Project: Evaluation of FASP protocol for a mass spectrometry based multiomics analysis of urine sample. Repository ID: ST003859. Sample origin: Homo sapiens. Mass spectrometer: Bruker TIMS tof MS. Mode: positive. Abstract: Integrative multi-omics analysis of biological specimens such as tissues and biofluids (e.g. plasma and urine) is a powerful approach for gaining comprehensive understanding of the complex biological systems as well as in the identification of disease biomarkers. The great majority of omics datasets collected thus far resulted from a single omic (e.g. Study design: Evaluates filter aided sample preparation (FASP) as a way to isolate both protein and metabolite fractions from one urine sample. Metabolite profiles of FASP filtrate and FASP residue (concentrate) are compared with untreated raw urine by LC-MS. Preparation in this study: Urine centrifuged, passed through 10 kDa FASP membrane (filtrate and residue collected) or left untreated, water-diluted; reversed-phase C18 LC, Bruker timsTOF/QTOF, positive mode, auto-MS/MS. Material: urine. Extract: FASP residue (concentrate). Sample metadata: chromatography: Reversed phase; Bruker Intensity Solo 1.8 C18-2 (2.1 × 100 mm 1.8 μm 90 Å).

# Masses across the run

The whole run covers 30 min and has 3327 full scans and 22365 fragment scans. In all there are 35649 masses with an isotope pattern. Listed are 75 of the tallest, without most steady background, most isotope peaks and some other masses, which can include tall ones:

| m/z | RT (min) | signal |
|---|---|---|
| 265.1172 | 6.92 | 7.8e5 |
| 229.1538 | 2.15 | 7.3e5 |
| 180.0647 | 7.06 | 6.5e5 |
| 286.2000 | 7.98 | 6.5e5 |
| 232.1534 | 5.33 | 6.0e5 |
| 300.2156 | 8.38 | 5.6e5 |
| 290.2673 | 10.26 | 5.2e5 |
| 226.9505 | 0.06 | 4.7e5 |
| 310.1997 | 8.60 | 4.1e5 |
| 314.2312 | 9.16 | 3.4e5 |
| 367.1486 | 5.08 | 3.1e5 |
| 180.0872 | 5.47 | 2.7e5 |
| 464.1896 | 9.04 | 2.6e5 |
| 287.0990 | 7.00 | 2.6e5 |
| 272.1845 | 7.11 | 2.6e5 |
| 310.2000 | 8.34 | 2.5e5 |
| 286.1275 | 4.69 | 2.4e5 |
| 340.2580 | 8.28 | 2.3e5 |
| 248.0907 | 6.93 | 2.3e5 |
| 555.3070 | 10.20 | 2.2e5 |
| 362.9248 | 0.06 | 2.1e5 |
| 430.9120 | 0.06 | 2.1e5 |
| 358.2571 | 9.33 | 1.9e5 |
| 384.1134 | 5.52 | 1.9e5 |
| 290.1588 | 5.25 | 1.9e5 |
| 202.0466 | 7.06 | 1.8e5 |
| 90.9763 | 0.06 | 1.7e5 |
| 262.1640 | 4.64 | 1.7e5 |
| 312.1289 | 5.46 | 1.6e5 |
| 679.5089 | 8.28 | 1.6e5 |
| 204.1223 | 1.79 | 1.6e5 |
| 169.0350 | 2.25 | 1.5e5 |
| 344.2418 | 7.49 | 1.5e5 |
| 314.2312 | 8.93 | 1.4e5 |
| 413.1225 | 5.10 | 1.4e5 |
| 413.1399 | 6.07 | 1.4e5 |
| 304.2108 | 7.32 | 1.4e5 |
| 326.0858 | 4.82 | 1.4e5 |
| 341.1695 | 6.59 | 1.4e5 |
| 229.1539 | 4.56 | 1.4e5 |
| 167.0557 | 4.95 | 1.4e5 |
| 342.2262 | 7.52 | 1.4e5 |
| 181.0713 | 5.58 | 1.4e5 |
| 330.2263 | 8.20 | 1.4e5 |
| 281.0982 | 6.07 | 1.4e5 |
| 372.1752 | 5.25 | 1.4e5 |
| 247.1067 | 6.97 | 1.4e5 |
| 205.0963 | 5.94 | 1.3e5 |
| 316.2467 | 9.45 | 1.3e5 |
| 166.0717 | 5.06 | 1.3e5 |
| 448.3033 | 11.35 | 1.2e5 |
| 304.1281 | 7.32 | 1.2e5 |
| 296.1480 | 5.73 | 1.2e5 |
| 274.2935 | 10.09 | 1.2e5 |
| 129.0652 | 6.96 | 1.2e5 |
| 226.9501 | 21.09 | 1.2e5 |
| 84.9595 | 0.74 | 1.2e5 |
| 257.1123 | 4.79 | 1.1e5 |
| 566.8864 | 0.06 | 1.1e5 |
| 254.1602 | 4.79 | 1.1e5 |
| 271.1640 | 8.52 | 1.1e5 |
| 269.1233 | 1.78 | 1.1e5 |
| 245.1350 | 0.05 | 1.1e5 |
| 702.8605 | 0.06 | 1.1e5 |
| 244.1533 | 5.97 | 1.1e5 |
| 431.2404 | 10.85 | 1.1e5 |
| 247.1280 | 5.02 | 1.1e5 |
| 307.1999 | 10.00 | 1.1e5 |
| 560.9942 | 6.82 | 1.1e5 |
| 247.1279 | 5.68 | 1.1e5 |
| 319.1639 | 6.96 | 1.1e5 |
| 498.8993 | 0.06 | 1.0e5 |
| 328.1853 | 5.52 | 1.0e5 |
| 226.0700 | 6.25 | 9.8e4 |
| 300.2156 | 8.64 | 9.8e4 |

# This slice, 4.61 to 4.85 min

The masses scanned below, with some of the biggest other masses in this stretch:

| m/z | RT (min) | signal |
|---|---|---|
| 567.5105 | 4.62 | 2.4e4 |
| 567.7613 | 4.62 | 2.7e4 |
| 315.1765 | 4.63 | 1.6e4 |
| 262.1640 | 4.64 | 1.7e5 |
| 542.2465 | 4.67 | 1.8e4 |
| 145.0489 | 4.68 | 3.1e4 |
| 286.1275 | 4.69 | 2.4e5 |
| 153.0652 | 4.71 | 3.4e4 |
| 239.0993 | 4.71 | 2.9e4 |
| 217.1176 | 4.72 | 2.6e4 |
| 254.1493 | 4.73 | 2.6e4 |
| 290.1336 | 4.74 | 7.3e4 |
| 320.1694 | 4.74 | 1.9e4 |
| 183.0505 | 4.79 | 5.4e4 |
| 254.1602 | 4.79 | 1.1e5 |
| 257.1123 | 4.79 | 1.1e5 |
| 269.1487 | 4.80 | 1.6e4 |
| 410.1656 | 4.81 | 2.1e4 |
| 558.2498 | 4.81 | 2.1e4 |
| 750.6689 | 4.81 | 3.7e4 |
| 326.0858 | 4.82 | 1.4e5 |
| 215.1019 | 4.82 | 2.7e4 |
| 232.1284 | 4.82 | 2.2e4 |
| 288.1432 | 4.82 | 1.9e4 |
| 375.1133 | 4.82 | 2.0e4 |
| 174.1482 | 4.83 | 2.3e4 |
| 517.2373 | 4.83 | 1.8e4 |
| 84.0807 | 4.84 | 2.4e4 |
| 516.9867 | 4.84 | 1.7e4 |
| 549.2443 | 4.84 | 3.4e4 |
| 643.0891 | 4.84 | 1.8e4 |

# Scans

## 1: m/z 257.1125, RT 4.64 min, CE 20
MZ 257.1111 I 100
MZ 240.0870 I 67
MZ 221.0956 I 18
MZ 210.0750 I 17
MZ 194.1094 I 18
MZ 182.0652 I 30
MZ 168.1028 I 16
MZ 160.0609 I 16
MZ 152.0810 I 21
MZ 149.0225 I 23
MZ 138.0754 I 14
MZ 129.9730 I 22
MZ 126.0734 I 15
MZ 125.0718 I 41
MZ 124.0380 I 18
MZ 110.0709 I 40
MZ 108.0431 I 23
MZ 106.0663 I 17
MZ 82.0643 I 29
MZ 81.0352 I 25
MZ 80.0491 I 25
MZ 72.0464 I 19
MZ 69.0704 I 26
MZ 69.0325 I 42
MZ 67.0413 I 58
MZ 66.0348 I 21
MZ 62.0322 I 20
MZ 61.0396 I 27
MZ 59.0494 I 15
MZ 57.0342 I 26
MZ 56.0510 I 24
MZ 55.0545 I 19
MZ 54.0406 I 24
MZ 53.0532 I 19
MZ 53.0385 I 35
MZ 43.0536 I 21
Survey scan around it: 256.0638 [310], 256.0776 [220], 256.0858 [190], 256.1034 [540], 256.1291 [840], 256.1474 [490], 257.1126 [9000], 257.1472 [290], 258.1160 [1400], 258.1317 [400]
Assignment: Neutral losses: NH3 to 240.0870, C5H8O4 to 125.0718. Best ion formula, uncertain: C11H17N2O5+.

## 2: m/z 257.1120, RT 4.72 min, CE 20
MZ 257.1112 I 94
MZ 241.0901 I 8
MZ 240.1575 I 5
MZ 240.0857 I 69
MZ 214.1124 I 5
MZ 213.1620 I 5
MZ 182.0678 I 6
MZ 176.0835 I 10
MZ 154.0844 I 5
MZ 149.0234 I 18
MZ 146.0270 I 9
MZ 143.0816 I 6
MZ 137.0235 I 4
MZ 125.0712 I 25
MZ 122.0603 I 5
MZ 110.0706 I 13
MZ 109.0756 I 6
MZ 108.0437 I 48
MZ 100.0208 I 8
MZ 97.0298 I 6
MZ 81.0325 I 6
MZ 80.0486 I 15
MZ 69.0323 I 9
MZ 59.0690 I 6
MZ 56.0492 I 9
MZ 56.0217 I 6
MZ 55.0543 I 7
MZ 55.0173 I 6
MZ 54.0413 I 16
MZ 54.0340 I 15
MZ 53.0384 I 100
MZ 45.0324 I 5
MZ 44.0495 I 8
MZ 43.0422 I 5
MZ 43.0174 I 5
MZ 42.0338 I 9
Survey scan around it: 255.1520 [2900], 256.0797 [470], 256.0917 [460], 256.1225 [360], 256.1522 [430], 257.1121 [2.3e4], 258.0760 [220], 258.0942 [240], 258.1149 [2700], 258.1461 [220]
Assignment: Fragment formulas: 240.0857 C11H14NO5+, 53.0384 C4H5+. Best ion formula, uncertain: C11H17N2O5+.

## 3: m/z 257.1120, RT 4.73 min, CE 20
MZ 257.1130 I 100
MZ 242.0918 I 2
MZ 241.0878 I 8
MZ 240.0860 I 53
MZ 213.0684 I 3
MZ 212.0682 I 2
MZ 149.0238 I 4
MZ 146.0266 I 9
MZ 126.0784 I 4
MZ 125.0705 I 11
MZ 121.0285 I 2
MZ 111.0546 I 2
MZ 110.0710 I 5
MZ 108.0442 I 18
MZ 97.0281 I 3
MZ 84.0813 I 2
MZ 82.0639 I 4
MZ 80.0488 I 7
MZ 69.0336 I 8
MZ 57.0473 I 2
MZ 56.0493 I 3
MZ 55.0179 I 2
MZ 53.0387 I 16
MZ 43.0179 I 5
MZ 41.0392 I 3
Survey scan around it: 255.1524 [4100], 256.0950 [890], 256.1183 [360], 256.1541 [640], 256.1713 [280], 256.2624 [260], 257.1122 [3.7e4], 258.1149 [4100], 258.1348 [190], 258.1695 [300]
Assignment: Fragment formulas: 240.0860 C11H14NO5+, 108.0442 C6H6NO+. Best ion formula, uncertain: C11H17N2O5+.
Chance of each structure for C11H16N2O5 [M+H]+: 1-(beta-Ribofuranosyl)-1,4-dihydronicotinamide, NC(=O)C1=CN(C2OC(CO)C(O)C2O)C=CC1 (0.47); not listed (0.53)

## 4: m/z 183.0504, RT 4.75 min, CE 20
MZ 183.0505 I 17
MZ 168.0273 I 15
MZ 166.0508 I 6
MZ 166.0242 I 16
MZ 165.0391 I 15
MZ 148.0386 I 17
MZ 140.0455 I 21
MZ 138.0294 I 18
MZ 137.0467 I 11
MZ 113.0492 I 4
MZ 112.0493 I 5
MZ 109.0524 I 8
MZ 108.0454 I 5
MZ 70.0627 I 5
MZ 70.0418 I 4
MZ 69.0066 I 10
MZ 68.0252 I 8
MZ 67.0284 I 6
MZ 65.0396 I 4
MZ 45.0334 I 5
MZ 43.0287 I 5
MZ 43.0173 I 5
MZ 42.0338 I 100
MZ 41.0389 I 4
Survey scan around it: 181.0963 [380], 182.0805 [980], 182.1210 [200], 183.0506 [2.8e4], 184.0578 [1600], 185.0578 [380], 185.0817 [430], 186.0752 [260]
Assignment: Assigned ions: 140.0455 C5H6N3O2+, 138.0294 C5H4N3O2+, 42.0338 C2H4N+. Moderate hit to 7-Methyluric acid, Cn1c(O)nc2nc(O)nc(O)c21; C6H6N4O3 as [M+H]+. The formula is firmer than the structure.

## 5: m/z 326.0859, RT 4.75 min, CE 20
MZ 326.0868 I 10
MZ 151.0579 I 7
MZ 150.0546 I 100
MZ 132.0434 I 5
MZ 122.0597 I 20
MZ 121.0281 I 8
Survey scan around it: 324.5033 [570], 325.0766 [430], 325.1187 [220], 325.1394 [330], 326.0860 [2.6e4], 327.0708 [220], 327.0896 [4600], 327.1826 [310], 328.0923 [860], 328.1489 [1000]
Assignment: Likely formula C14H15NO8 ([M+H]+, ion C14H16NO8+). Class: Organooxygen compounds.

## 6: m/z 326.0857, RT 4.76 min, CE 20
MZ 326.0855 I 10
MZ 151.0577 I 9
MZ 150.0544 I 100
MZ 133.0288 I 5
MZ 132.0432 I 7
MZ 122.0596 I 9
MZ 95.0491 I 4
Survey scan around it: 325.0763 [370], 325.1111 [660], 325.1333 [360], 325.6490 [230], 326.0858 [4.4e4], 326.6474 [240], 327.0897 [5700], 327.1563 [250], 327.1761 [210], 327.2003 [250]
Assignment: Fragments: 150.0544 C8H8NO2+, 122.0596 C7H8NO+. Likely formula C14H15NO8 ([M+H]+, ion C14H16NO8+). Class: Organooxygen compounds.

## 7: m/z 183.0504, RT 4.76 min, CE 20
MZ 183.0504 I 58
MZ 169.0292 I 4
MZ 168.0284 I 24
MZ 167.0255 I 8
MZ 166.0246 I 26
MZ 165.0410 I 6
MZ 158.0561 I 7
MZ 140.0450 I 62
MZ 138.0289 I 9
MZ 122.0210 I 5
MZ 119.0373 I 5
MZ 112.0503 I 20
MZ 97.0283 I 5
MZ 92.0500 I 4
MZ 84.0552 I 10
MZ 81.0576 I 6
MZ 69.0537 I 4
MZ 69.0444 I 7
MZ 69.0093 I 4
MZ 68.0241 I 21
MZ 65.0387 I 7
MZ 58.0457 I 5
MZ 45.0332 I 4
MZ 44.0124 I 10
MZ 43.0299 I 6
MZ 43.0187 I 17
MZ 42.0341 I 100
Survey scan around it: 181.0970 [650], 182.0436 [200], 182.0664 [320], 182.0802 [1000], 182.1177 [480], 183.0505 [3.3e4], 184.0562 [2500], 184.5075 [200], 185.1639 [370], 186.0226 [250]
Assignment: The precursor loses H3N (ammonia) to 166.0246. [M+H]+ of C6H6N4O3. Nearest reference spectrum 7-Methyluric acid, Cn1c(O)nc2nc(O)nc(O)c21; the fit is partial, so an isomer is as likely.

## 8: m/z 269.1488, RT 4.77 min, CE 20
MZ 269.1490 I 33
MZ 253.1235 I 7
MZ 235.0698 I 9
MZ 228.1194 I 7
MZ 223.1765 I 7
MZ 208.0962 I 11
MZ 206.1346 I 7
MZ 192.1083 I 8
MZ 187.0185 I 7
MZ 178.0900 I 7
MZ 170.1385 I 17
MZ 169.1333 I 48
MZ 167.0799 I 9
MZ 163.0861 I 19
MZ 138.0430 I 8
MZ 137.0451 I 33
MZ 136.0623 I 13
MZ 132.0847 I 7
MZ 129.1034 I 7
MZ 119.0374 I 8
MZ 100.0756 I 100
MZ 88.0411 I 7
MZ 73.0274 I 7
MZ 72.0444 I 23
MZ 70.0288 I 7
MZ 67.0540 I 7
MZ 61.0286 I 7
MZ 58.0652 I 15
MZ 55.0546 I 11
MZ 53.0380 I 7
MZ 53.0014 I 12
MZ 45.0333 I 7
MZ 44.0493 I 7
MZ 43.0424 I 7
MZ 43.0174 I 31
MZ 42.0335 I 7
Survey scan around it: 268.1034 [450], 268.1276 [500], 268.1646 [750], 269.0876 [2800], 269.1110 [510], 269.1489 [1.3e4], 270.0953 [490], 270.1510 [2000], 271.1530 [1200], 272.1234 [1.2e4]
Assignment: Low-mass fragments fit 169.1333 C9H17N2O+, 100.0756 C5H10NO+, 72.0444 C3H6NO+, 58.0652 C3H8N+, 43.0174 C2H3O+.

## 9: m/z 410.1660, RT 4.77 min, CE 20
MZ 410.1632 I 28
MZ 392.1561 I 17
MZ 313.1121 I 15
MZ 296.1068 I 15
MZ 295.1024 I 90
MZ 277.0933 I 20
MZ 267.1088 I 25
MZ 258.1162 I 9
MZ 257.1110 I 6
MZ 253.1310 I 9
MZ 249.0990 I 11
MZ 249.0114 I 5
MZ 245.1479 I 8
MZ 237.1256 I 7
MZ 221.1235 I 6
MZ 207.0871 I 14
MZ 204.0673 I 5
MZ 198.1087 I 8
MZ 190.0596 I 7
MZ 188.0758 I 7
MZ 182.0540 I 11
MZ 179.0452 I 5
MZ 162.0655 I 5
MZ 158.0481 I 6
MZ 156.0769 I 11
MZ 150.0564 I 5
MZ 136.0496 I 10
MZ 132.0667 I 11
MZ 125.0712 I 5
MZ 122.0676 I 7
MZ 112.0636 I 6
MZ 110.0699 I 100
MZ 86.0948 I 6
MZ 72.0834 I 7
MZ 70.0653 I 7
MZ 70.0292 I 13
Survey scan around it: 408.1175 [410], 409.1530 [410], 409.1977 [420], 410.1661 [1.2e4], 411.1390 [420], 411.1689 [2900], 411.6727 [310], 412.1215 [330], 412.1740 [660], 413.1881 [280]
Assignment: Likely formula C17H23N5O7 ([M+H]+, ion C17H24N5O7+). Class: Polypeptides.
Chance of each structure for C17H23N5O7 [M+H]+: CC(=O)NC(CC(=O)O)C(=O)NC(Cc1cnc[nH]1)C(=O)N1CCCC1C(=O)O (in silico) (0.22); not listed (0.78)

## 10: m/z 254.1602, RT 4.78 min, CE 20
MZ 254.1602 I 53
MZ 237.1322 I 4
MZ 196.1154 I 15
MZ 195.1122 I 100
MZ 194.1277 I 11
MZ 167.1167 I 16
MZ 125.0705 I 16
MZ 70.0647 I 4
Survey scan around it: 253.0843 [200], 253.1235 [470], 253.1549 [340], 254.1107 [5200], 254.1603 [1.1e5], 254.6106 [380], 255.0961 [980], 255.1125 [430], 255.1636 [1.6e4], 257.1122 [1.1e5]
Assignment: Fragments: 195.1122 C10H15N2O2+, 194.1277 C10H16N3O+, 167.1167 C9H15N2O+, 125.0705 C6H9N2O+. Tentatively Verpacamide A, NC(N)=NCCCC1NC(=O)C2CCCN2C1=O or a related isomer (C11H19N5O2, [M+H]+). Class: Carboxylic acids and derivatives.

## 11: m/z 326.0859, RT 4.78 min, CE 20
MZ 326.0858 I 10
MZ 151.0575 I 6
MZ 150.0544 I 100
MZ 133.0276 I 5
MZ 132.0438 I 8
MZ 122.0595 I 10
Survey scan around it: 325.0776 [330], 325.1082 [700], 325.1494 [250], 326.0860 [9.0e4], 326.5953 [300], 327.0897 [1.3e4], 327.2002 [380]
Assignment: Likely formula C14H15NO8 ([M+H]+, ion C14H16NO8+). Class: Organooxygen compounds.

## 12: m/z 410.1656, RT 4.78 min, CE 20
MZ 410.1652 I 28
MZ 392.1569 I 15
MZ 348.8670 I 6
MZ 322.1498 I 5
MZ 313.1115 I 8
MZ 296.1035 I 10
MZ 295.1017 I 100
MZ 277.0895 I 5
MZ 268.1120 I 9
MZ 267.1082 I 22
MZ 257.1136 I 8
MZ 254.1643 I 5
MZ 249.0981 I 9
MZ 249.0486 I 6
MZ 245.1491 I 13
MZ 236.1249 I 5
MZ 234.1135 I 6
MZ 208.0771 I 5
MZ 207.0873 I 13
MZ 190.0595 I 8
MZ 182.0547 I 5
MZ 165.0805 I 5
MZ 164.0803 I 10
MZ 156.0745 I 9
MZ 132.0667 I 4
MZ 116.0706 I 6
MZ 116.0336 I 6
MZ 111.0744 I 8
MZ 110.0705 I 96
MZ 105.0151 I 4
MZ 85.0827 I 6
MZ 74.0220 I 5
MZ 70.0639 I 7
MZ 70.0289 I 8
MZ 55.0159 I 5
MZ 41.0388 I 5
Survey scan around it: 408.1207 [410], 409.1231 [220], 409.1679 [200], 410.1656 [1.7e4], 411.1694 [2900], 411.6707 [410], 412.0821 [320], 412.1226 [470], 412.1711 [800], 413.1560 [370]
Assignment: Likely formula C17H23N5O7 ([M+H]+, ion C17H24N5O7+).
Chance of each structure for C17H23N5O7 [M+H]+: CC(=O)NC(CC(=O)O)C(=O)NC(Cc1cnc[nH]1)C(=O)N1CCCC1C(=O)O (in silico) (0.22); not listed (0.78)

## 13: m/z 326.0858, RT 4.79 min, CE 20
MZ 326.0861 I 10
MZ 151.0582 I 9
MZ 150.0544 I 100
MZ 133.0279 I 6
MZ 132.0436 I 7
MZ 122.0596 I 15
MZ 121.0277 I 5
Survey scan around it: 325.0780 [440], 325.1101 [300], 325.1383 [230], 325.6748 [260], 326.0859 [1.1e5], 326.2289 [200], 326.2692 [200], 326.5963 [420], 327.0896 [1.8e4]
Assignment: Peaks explained: 150.0544 C8H8NO2+, 132.0436 C8H6NO+, 122.0596 C7H8NO+. Likely formula C14H15NO8 ([M+H]+, ion C14H16NO8+).

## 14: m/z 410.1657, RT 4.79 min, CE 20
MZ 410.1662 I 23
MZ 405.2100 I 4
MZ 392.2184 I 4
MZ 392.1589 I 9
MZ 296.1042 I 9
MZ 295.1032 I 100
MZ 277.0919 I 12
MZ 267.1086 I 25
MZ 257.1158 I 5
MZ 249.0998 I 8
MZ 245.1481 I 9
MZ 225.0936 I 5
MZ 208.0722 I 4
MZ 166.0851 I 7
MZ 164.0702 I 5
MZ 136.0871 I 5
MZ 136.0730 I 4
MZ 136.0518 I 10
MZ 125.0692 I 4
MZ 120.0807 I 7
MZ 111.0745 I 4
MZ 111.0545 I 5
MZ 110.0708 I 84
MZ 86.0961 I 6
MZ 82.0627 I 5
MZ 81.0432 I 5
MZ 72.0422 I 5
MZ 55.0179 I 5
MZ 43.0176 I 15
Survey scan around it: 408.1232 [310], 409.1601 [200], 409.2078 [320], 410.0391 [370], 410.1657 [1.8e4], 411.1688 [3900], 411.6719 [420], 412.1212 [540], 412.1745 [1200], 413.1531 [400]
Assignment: Best ion formula, uncertain: C17H24N5O7+.
Chance of each structure for C17H23N5O7 [M+H]+: Queuosine, N=c1nc(O)c2c(CNC3C=CC(O)C3O)cn(C3OC(CO)C(O)C3O)c2[nH]1 (0.29); not listed (0.71)

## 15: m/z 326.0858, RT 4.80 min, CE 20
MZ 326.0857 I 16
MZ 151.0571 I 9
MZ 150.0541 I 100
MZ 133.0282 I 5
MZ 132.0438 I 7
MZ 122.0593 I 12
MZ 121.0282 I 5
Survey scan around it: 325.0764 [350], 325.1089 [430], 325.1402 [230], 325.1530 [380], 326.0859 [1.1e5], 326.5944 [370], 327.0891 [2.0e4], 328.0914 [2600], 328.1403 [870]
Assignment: The ion is C14H16NO8+.

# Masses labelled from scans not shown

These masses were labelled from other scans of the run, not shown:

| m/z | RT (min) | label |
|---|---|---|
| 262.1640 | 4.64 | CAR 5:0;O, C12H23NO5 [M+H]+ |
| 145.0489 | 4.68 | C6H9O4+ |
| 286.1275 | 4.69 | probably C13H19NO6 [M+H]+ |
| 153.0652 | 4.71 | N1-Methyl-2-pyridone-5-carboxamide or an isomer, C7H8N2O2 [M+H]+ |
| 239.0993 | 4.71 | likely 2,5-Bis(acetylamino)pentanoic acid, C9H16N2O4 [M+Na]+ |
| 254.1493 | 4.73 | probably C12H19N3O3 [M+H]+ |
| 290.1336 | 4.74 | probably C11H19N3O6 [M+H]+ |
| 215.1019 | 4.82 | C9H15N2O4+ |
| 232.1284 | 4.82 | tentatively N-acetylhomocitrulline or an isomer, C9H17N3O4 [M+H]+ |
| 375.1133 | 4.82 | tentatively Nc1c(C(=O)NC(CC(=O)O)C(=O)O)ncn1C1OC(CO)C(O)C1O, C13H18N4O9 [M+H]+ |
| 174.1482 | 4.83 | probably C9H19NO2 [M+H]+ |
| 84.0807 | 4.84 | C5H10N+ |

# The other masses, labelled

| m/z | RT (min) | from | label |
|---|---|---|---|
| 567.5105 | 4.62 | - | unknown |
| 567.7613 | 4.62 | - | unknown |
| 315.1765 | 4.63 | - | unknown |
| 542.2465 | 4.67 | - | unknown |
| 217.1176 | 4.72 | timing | probably [M+H]+ of the molecule that gives 239.0993 (likely 2,5-Bis(acetylamino)pentanoic acid) |
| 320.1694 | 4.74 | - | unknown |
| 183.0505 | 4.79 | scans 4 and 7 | tentatively 7-Methyluric acid or an isomer, C6H6N4O3 [M+H]+ |
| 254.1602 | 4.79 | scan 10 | tentatively Verpacamide A or an isomer, C11H19N5O2 [M+H]+ |
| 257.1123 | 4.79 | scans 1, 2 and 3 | tentatively C11H17N2O5+ |
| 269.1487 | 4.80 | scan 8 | unknown |
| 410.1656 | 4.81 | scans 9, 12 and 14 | probably C17H23N5O7 [M+H]+ |
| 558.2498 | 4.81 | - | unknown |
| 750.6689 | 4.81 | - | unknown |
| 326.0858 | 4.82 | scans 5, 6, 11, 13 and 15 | probably C14H15NO8 [M+H]+ |
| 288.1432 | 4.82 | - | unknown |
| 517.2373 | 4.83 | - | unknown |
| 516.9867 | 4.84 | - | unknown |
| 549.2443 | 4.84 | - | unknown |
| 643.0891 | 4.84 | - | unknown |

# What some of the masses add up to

- At 4.71 min, 2 masses probably come from one molecule, likely 2,5-Bis(acetylamino)pentanoic acid (C9H16N2O4): 239.0993 [M+Na]+ and 217.1176 [M+H]+.